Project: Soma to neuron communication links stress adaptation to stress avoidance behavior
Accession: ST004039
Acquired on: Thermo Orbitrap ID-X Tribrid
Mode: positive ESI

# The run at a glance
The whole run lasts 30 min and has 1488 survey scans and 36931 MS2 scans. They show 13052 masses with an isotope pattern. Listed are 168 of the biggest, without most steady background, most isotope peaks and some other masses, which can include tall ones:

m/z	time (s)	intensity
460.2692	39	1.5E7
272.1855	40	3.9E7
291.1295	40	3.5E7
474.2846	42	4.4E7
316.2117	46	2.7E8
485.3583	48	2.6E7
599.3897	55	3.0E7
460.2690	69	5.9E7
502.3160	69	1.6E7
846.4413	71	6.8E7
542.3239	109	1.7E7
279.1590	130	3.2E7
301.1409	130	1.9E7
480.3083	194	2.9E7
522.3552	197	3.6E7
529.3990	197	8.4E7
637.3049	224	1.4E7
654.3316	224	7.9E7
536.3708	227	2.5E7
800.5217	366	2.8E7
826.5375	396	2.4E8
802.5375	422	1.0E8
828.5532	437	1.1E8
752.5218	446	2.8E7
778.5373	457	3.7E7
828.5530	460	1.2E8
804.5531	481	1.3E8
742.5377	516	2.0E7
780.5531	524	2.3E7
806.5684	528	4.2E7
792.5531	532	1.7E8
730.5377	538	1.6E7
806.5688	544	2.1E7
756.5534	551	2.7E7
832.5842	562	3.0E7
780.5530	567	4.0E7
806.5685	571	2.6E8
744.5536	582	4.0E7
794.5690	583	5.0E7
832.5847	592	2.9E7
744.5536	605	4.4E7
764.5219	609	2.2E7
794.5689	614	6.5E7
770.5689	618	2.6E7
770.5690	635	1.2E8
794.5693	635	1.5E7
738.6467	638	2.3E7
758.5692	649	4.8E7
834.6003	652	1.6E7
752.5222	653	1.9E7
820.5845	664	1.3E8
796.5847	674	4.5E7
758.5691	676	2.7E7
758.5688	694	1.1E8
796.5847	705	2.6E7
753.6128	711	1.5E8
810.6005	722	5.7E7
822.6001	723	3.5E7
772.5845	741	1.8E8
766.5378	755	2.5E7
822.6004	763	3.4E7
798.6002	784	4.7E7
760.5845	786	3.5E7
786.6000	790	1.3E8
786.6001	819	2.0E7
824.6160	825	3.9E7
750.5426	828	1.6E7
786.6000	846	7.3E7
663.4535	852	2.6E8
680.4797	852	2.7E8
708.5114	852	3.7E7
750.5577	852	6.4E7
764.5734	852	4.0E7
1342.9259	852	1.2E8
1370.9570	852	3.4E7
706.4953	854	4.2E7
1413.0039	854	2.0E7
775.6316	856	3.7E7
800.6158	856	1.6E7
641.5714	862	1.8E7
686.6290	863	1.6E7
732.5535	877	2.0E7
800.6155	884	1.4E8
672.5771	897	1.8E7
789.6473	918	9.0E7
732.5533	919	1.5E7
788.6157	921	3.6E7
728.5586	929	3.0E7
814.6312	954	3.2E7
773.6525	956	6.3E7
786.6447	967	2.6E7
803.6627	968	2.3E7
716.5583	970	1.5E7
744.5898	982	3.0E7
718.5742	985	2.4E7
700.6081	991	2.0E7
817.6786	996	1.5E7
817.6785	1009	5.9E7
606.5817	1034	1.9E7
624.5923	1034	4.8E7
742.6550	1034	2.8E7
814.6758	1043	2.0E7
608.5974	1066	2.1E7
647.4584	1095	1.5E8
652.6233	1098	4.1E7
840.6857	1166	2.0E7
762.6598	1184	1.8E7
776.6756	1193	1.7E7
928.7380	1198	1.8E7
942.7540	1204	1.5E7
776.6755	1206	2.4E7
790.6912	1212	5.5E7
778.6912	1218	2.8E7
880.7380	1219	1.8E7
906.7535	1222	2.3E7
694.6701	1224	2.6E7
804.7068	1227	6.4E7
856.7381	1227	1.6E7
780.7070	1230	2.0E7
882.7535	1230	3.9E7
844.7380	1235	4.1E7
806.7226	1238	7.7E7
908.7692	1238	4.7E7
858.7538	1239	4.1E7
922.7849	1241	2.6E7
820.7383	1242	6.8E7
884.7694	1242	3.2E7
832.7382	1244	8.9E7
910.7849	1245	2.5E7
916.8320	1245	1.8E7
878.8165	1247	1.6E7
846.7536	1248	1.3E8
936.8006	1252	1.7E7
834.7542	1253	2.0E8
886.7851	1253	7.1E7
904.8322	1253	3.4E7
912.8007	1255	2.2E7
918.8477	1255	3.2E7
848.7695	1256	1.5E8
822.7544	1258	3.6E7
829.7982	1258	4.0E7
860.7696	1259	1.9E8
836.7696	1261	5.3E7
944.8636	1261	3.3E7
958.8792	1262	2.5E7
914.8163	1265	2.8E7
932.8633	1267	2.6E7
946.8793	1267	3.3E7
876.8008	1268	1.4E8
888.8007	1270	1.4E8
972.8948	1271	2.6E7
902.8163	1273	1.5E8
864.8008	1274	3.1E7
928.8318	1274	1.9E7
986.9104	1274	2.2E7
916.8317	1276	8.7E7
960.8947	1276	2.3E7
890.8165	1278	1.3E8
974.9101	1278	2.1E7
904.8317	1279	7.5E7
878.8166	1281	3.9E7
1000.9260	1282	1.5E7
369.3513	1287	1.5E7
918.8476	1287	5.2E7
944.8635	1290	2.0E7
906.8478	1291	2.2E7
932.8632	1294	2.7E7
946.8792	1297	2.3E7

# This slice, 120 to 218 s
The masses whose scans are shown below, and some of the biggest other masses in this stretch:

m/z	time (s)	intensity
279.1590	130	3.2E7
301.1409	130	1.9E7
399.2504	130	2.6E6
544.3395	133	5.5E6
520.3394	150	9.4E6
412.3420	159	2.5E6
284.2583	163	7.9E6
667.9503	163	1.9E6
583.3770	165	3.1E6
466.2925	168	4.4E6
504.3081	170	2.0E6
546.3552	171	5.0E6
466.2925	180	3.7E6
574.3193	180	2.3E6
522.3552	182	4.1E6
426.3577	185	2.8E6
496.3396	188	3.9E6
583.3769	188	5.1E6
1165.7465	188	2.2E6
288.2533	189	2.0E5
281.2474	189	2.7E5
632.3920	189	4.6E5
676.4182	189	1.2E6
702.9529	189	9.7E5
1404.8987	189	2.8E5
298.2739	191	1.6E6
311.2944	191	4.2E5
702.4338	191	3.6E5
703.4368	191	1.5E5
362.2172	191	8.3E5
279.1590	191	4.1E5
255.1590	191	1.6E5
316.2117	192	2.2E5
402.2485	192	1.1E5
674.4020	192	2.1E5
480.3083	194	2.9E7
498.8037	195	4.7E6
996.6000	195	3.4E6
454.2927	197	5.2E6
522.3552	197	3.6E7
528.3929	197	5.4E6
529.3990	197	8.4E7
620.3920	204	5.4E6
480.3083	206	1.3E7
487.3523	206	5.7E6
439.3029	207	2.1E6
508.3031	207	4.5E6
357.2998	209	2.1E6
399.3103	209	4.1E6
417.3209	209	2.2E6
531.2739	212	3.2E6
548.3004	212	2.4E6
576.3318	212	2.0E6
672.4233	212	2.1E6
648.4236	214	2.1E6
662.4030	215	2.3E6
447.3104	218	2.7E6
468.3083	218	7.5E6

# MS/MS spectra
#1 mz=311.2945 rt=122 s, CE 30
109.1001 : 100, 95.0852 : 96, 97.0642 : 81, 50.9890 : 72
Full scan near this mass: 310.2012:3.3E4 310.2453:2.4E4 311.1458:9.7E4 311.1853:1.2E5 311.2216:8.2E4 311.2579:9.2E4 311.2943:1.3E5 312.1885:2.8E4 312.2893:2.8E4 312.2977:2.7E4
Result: Composition C20H39O2+; not identified further. Estimated probability 0.96.
Fragment ions:
  95.0852 = C7H11+
  97.0642 = C6H9O+
  109.1001 = C8H13+
Possible structures for C20H38O2 [M+H]+ (probability):
  ethenyl octadecanoate, C=COC(=O)CCCCCCCCCCCCCCCCC (8%)
  16,16-diethoxyhexadeca-3,5-diene, CCC=CC=CCCCCCCCCCC(OCC)OCC (6%)
  methyl 7-[(1R,2S)-2-nonylcyclopropyl]heptanoate, CCCCCCCCCC1CC1CCCCCCC(=O)OC (5%)
  2-[(9Z,12Z)-octadeca-9,12-dienoxy]ethanol, CCCCCC=CCC=CCCCCCCCCOCCO (4%)
  none of these (77%)

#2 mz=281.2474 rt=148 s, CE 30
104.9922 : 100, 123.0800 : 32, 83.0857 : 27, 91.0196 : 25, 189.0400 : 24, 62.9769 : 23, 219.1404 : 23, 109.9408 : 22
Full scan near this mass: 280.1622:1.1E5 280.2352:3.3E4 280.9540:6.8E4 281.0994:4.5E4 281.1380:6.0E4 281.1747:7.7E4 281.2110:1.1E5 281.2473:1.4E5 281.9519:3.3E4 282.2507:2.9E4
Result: Best ion formula, uncertain: C18H33O2+. Some main peaks are unassigned, so the spectrum may be mixed. The spectrum may be mixed.

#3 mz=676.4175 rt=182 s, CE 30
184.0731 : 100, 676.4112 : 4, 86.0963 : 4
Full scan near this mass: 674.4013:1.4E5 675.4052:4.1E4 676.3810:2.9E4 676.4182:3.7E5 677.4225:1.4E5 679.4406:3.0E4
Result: Probably PC 26:3;O2, C34H62NO10P, as [M+H]+. Estimated probability 0.87.
Fragment ions:
  86.0963 = C5H12N+
  184.0731 = C5H15NO4P+
  676.4112 = C34H63NO10P+ precursor

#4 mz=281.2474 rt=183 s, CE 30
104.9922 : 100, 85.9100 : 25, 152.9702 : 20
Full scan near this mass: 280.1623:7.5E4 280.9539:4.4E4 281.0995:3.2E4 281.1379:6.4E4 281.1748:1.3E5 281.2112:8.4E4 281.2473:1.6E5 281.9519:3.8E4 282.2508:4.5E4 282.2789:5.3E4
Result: Best ion formula, uncertain: C18H33O2+. A better scan would help confirm this. Some main peaks are unassigned, so the spectrum may be mixed. The spectrum may be mixed.

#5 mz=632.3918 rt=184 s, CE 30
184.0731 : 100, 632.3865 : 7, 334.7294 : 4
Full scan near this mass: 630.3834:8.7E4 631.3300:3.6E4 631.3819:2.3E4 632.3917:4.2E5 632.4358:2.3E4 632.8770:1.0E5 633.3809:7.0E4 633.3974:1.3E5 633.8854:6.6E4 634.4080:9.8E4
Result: Composition C32H59NO9P+; not identified further. A better scan would help confirm this. Estimated probability 0.91.
Fragment ions:
  184.0731 = C5H15NO4P+
  632.3865 = C32H59NO9P+ precursor

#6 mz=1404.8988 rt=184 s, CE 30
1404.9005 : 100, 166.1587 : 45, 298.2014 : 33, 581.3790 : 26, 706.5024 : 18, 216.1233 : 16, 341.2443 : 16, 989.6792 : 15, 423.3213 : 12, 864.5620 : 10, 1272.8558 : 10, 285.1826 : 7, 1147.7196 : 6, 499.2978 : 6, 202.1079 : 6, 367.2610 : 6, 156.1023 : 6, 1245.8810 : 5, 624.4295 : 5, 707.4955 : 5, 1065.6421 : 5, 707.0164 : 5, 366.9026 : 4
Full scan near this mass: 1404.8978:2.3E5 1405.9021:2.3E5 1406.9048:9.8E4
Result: Neutral losses: C5H8O4 to 1272.8558. Low-mass fragments fit 166.1587 C11H20N+.

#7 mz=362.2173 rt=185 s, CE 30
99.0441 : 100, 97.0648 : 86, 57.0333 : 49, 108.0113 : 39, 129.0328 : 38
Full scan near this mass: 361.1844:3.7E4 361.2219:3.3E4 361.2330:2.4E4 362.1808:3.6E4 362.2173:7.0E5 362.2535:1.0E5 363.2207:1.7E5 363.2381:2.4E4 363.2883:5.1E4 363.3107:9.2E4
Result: Composition C17H32NO7+; not identified further. A better scan would help confirm this. Estimated probability 0.91.
Fragment ions:
  57.0333 = C3H5O+
  97.0648 = C6H9O+
  99.0441 = C5H7O2+
  129.0328 = C9H5O+
Possible structures for C17H28O7 [M+NH4]+ (probability):
  [6-oxo-6-(2-prop-2-enoyloxyethoxy)hexyl] 6-hydroxyhexanoate, C=CC(=O)OCCOC(=O)CCCCCOC(=O)CCCCCO (35%)
  none of these (65%)

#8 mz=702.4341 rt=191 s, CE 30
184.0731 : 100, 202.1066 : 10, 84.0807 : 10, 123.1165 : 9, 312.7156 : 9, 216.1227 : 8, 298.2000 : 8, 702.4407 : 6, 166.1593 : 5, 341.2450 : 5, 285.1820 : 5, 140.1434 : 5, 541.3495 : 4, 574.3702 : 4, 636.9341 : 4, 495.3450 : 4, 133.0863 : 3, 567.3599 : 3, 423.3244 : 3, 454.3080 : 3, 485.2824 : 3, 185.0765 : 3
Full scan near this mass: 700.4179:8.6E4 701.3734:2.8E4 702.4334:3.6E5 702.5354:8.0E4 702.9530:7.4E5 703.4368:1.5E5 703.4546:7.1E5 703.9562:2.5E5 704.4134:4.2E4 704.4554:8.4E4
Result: Best ion formula, uncertain: C36H65NO10P+. Estimated probability 0.55. The spectrum may be mixed.
Fragment ions:
  84.0807 = C5H10N+
  123.1165 = C9H15+
  140.1434 = C9H18N+
  166.1593 = C11H20N+
  184.0731 = C5H15NO4P+
  202.1066 = C9H16NO4+
  216.1227 = C10H18NO4+
  285.1820 = C12H30O5P+
  298.2000 = C16H28NO4+
  341.2450 = C16H38O5P+
  541.3495 = C26H54O9P+
  702.4407 = C36H65NO10P+ precursor

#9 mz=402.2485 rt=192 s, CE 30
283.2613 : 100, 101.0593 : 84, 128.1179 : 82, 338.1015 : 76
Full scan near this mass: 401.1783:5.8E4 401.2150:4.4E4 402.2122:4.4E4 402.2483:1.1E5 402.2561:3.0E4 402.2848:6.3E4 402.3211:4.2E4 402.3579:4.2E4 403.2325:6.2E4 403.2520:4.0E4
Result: Best ion formula, uncertain: C20H36NO7+. This ion alone may not settle the call. The spectrum may be mixed.

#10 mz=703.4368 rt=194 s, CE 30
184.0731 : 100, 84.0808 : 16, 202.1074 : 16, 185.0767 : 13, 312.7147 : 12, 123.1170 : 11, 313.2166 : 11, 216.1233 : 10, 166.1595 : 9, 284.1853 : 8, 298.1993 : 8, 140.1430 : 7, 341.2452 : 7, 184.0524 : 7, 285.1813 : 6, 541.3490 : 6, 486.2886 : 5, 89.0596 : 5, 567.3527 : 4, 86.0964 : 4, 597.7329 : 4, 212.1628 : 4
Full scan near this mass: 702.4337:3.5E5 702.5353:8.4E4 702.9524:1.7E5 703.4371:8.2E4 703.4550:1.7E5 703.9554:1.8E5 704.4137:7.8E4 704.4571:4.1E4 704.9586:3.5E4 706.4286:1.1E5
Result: Low-mass fragments fit 140.1430 C9H18N+, 123.1170 C9H15+, 84.0808 C5H10N+. Commonly read as 84.0808 (lysine or pipecolate immonium), though other structures fit. The spectrum may be mixed.

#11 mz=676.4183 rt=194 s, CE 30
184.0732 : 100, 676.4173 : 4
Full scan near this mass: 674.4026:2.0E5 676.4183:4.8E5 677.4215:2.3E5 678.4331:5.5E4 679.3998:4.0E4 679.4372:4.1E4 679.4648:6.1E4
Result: Probably PC 26:3;O2, C34H62NO10P, as [M+H]+. Estimated probability 0.87.
Fragment ions:
  184.0732 = C5H15NO4P+
  676.4173 = C34H63NO10P+ precursor

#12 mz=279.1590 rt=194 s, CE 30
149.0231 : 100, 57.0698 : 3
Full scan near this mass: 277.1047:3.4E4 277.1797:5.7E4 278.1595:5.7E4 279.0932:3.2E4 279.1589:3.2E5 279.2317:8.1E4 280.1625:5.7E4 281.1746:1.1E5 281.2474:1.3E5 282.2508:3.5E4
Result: Tentatively Dibutyl phthalate, CCCCOC(=O)c1ccccc1C(=O)OCCCC or a related isomer (C16H22O4, [M+H]+). Estimated probability 0.54.
Fragment ions:
  149.0231 = C8H5O3+
Possible structures for C16H22O4 [M+H]+ (probability):
  Dibutyl phthalate, CCCCOC(=O)c1ccccc1C(=O)OCCCC (32%)
  Diisobutyl phthalate, CC(C)COC(=O)c1ccccc1C(=O)OCC(C)C (8%)
  Octyl hydrogen phthalate, CCCCCCCCOC(=O)c1ccccc1C(=O)O (6%)
  none of these (54%)

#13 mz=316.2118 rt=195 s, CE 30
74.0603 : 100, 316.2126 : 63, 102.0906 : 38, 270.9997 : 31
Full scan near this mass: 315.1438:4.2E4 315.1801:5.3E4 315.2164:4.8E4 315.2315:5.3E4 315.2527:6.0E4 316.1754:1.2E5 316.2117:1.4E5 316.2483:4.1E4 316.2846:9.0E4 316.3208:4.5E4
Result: Best ion formula, uncertain: C16H30NO5+. Estimated probability 0.77. The spectrum may be mixed.
Fragment ions:
  74.0603 = C3H8NO+
  102.0906 = C5H12NO+
  316.2126 = C16H30NO5+ precursor

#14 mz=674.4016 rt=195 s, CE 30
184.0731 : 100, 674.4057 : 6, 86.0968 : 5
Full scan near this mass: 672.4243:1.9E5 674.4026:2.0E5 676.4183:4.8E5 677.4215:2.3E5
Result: Probably PS 28:3, C34H60NO10P, as [M+H]+. A better scan would help confirm this. Estimated probability 0.77.
Fragment ions:
  86.0968 = C5H12N+
  184.0731 = C5H15NO4P+
  674.4057 = C34H61NO10P+ precursor

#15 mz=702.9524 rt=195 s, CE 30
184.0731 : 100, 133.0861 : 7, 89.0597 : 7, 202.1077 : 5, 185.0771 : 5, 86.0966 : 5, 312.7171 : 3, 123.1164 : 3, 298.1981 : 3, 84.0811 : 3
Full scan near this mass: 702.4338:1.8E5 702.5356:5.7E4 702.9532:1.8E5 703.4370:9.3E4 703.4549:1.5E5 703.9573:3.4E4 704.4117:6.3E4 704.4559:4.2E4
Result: Low-mass fragments fit 133.0861 C6H13O3+, 89.0597 C4H9O2+. The spectrum may be mixed.

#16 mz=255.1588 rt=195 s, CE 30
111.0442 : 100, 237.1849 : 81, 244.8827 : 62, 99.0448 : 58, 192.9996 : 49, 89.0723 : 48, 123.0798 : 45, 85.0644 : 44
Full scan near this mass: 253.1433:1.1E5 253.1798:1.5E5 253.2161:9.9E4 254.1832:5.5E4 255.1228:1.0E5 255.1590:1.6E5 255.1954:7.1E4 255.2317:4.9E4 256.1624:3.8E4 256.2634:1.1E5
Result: Best ion formula, uncertain: C14H23O4+. A better scan would help confirm this. Estimated probability 0.87. The spectrum may be mixed.
Fragment ions:
  85.0644 = C5H9O+
  99.0448 = C5H7O2+
  111.0442 = C6H7O2+
  123.0798 = C8H11O+

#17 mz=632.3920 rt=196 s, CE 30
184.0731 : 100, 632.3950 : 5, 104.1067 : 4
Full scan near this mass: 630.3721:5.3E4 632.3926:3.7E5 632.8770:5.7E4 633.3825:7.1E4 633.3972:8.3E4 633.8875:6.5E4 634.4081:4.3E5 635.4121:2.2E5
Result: Tentatively the lipid PC 24:3;O (C32H58NO9P, [M+H]+). Estimated probability 0.84.
Fragment ions:
  184.0731 = C5H15NO4P+
  632.3950 = C32H59NO9P+ precursor

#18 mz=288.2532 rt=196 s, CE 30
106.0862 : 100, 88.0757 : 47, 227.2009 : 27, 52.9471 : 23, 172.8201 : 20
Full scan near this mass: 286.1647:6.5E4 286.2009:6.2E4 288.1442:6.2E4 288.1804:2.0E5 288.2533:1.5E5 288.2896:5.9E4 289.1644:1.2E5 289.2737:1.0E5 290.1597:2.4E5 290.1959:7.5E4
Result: [M+H]+ of C16H33NO3: Lauryl diethanolamide, CCCCCCCCCCCC(=O)N(CCO)CCO, or an isomer much like it. Estimated probability 0.97.
Fragment ions:
  88.0757 = C4H10NO+
  106.0862 = C4H12NO2+
  227.2009 = C14H27O2+ loss of C2H7NO
Possible structures for C16H33NO3 [M+H]+ (probability):
  Lauryl diethanolamide, CCCCCCCCCCCC(=O)N(CCO)CCO (16%)
  none of these (84%)

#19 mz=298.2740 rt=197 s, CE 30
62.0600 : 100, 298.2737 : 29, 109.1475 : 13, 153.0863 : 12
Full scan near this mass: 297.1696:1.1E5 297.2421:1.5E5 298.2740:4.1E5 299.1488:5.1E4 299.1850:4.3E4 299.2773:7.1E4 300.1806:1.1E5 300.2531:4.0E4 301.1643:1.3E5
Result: Composition C18H36NO2+; not identified further. Estimated probability 0.99.
Fragment ions:
  62.0600 = C2H8NO+
  298.2737 = C18H36NO2+ precursor

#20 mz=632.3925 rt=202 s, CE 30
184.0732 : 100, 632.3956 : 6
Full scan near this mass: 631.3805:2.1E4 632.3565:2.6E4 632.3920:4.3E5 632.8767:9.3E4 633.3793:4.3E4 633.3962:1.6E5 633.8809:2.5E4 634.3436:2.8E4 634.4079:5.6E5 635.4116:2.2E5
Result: Tentatively the lipid PS 26:1 (C32H60NO10P, [M+H-H2O]+). Estimated probability 0.61.
Fragment ions:
  184.0732 = C5H15NO4P+
  632.3956 = C32H59NO9P+ precursor

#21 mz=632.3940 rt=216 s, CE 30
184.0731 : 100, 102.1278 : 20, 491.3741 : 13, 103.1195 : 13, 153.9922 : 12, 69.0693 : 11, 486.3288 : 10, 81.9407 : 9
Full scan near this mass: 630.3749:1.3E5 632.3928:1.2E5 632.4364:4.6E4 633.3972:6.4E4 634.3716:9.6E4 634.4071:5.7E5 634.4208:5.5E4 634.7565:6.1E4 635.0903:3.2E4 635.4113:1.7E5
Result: Neutral losses: C2H8NO4P to 491.3741. Low-mass fragments fit 102.1278 C6H16N+, 69.0693 C5H9+.

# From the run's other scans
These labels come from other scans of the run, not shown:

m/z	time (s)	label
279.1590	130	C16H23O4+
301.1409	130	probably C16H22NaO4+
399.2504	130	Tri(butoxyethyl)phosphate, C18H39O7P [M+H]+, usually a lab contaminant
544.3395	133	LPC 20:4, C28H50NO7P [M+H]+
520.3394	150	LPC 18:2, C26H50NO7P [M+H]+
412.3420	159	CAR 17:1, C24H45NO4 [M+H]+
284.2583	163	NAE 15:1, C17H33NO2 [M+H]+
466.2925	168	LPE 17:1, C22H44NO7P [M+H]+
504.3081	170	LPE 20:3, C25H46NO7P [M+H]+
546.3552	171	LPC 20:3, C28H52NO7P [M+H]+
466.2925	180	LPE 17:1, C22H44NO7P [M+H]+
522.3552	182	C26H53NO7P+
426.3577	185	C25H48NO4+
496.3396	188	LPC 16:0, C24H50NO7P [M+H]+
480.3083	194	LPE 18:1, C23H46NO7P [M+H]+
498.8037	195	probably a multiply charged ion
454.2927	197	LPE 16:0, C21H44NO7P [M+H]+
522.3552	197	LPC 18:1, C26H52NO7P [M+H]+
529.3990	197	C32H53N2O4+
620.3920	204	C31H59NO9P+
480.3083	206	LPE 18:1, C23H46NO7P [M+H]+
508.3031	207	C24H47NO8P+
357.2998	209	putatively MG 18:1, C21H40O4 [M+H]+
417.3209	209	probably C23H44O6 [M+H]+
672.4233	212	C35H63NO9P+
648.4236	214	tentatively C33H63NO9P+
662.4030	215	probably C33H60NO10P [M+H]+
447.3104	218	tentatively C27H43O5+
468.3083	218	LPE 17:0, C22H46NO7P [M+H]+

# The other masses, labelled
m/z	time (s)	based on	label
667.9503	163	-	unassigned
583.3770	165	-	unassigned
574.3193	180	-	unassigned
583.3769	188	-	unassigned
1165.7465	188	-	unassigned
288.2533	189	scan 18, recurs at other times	Lauryl diethanolamide or an isomer, C16H33NO3 [M+H]+, usually a lab contaminant (perhaps background, or a peak's tail)
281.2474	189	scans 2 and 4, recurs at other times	tentatively C18H33O2+ (the spectrum may be mixed) (perhaps background, or a peak's tail)
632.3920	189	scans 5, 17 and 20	tentatively PC 24:3;O, C32H58NO9P [M+H]+
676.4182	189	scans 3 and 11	likely PC 26:3;O2, C34H62NO10P [M+H]+
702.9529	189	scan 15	unassigned
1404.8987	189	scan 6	unassigned
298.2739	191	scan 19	C18H36NO2+
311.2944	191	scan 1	C20H39O2+
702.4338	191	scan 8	tentatively C36H65NO10P+ (the spectrum may be mixed)
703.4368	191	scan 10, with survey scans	probably an isotope peak of 702.4338
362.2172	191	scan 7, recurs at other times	probably C17H32NO7+ (perhaps background, or a peak's tail)
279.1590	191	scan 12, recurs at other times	tentatively Dibutyl phthalate or an isomer, C16H22O4 [M+H]+, usually a lab contaminant (perhaps background, or a peak's tail)
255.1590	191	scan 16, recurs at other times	tentatively C14H23O4+ (the spectrum may be mixed) (perhaps background, or a peak's tail)
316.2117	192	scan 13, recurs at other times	tentatively C16H30NO5+ (the spectrum may be mixed) (perhaps background, or a peak's tail)
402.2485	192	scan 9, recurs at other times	tentatively C20H36NO7+ (the spectrum may be mixed) (perhaps background, or a peak's tail)
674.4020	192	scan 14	likely PS 28:3, C34H60NO10P [M+H]+
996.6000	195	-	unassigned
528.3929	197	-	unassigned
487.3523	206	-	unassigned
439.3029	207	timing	probably [M+Na]+ of the molecule that gives 417.3209 (C23H44O6)
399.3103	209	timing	probably [M+H-H2O]+ of the molecule that gives 417.3209 (C23H44O6)
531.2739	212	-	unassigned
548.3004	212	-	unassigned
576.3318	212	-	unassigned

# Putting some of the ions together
- At 209 s, 3 masses probably come from one molecule, C23H44O6: 417.3209 [M+H]+, 439.3029 [M+Na]+ and 399.3103 [M+H-H2O]+.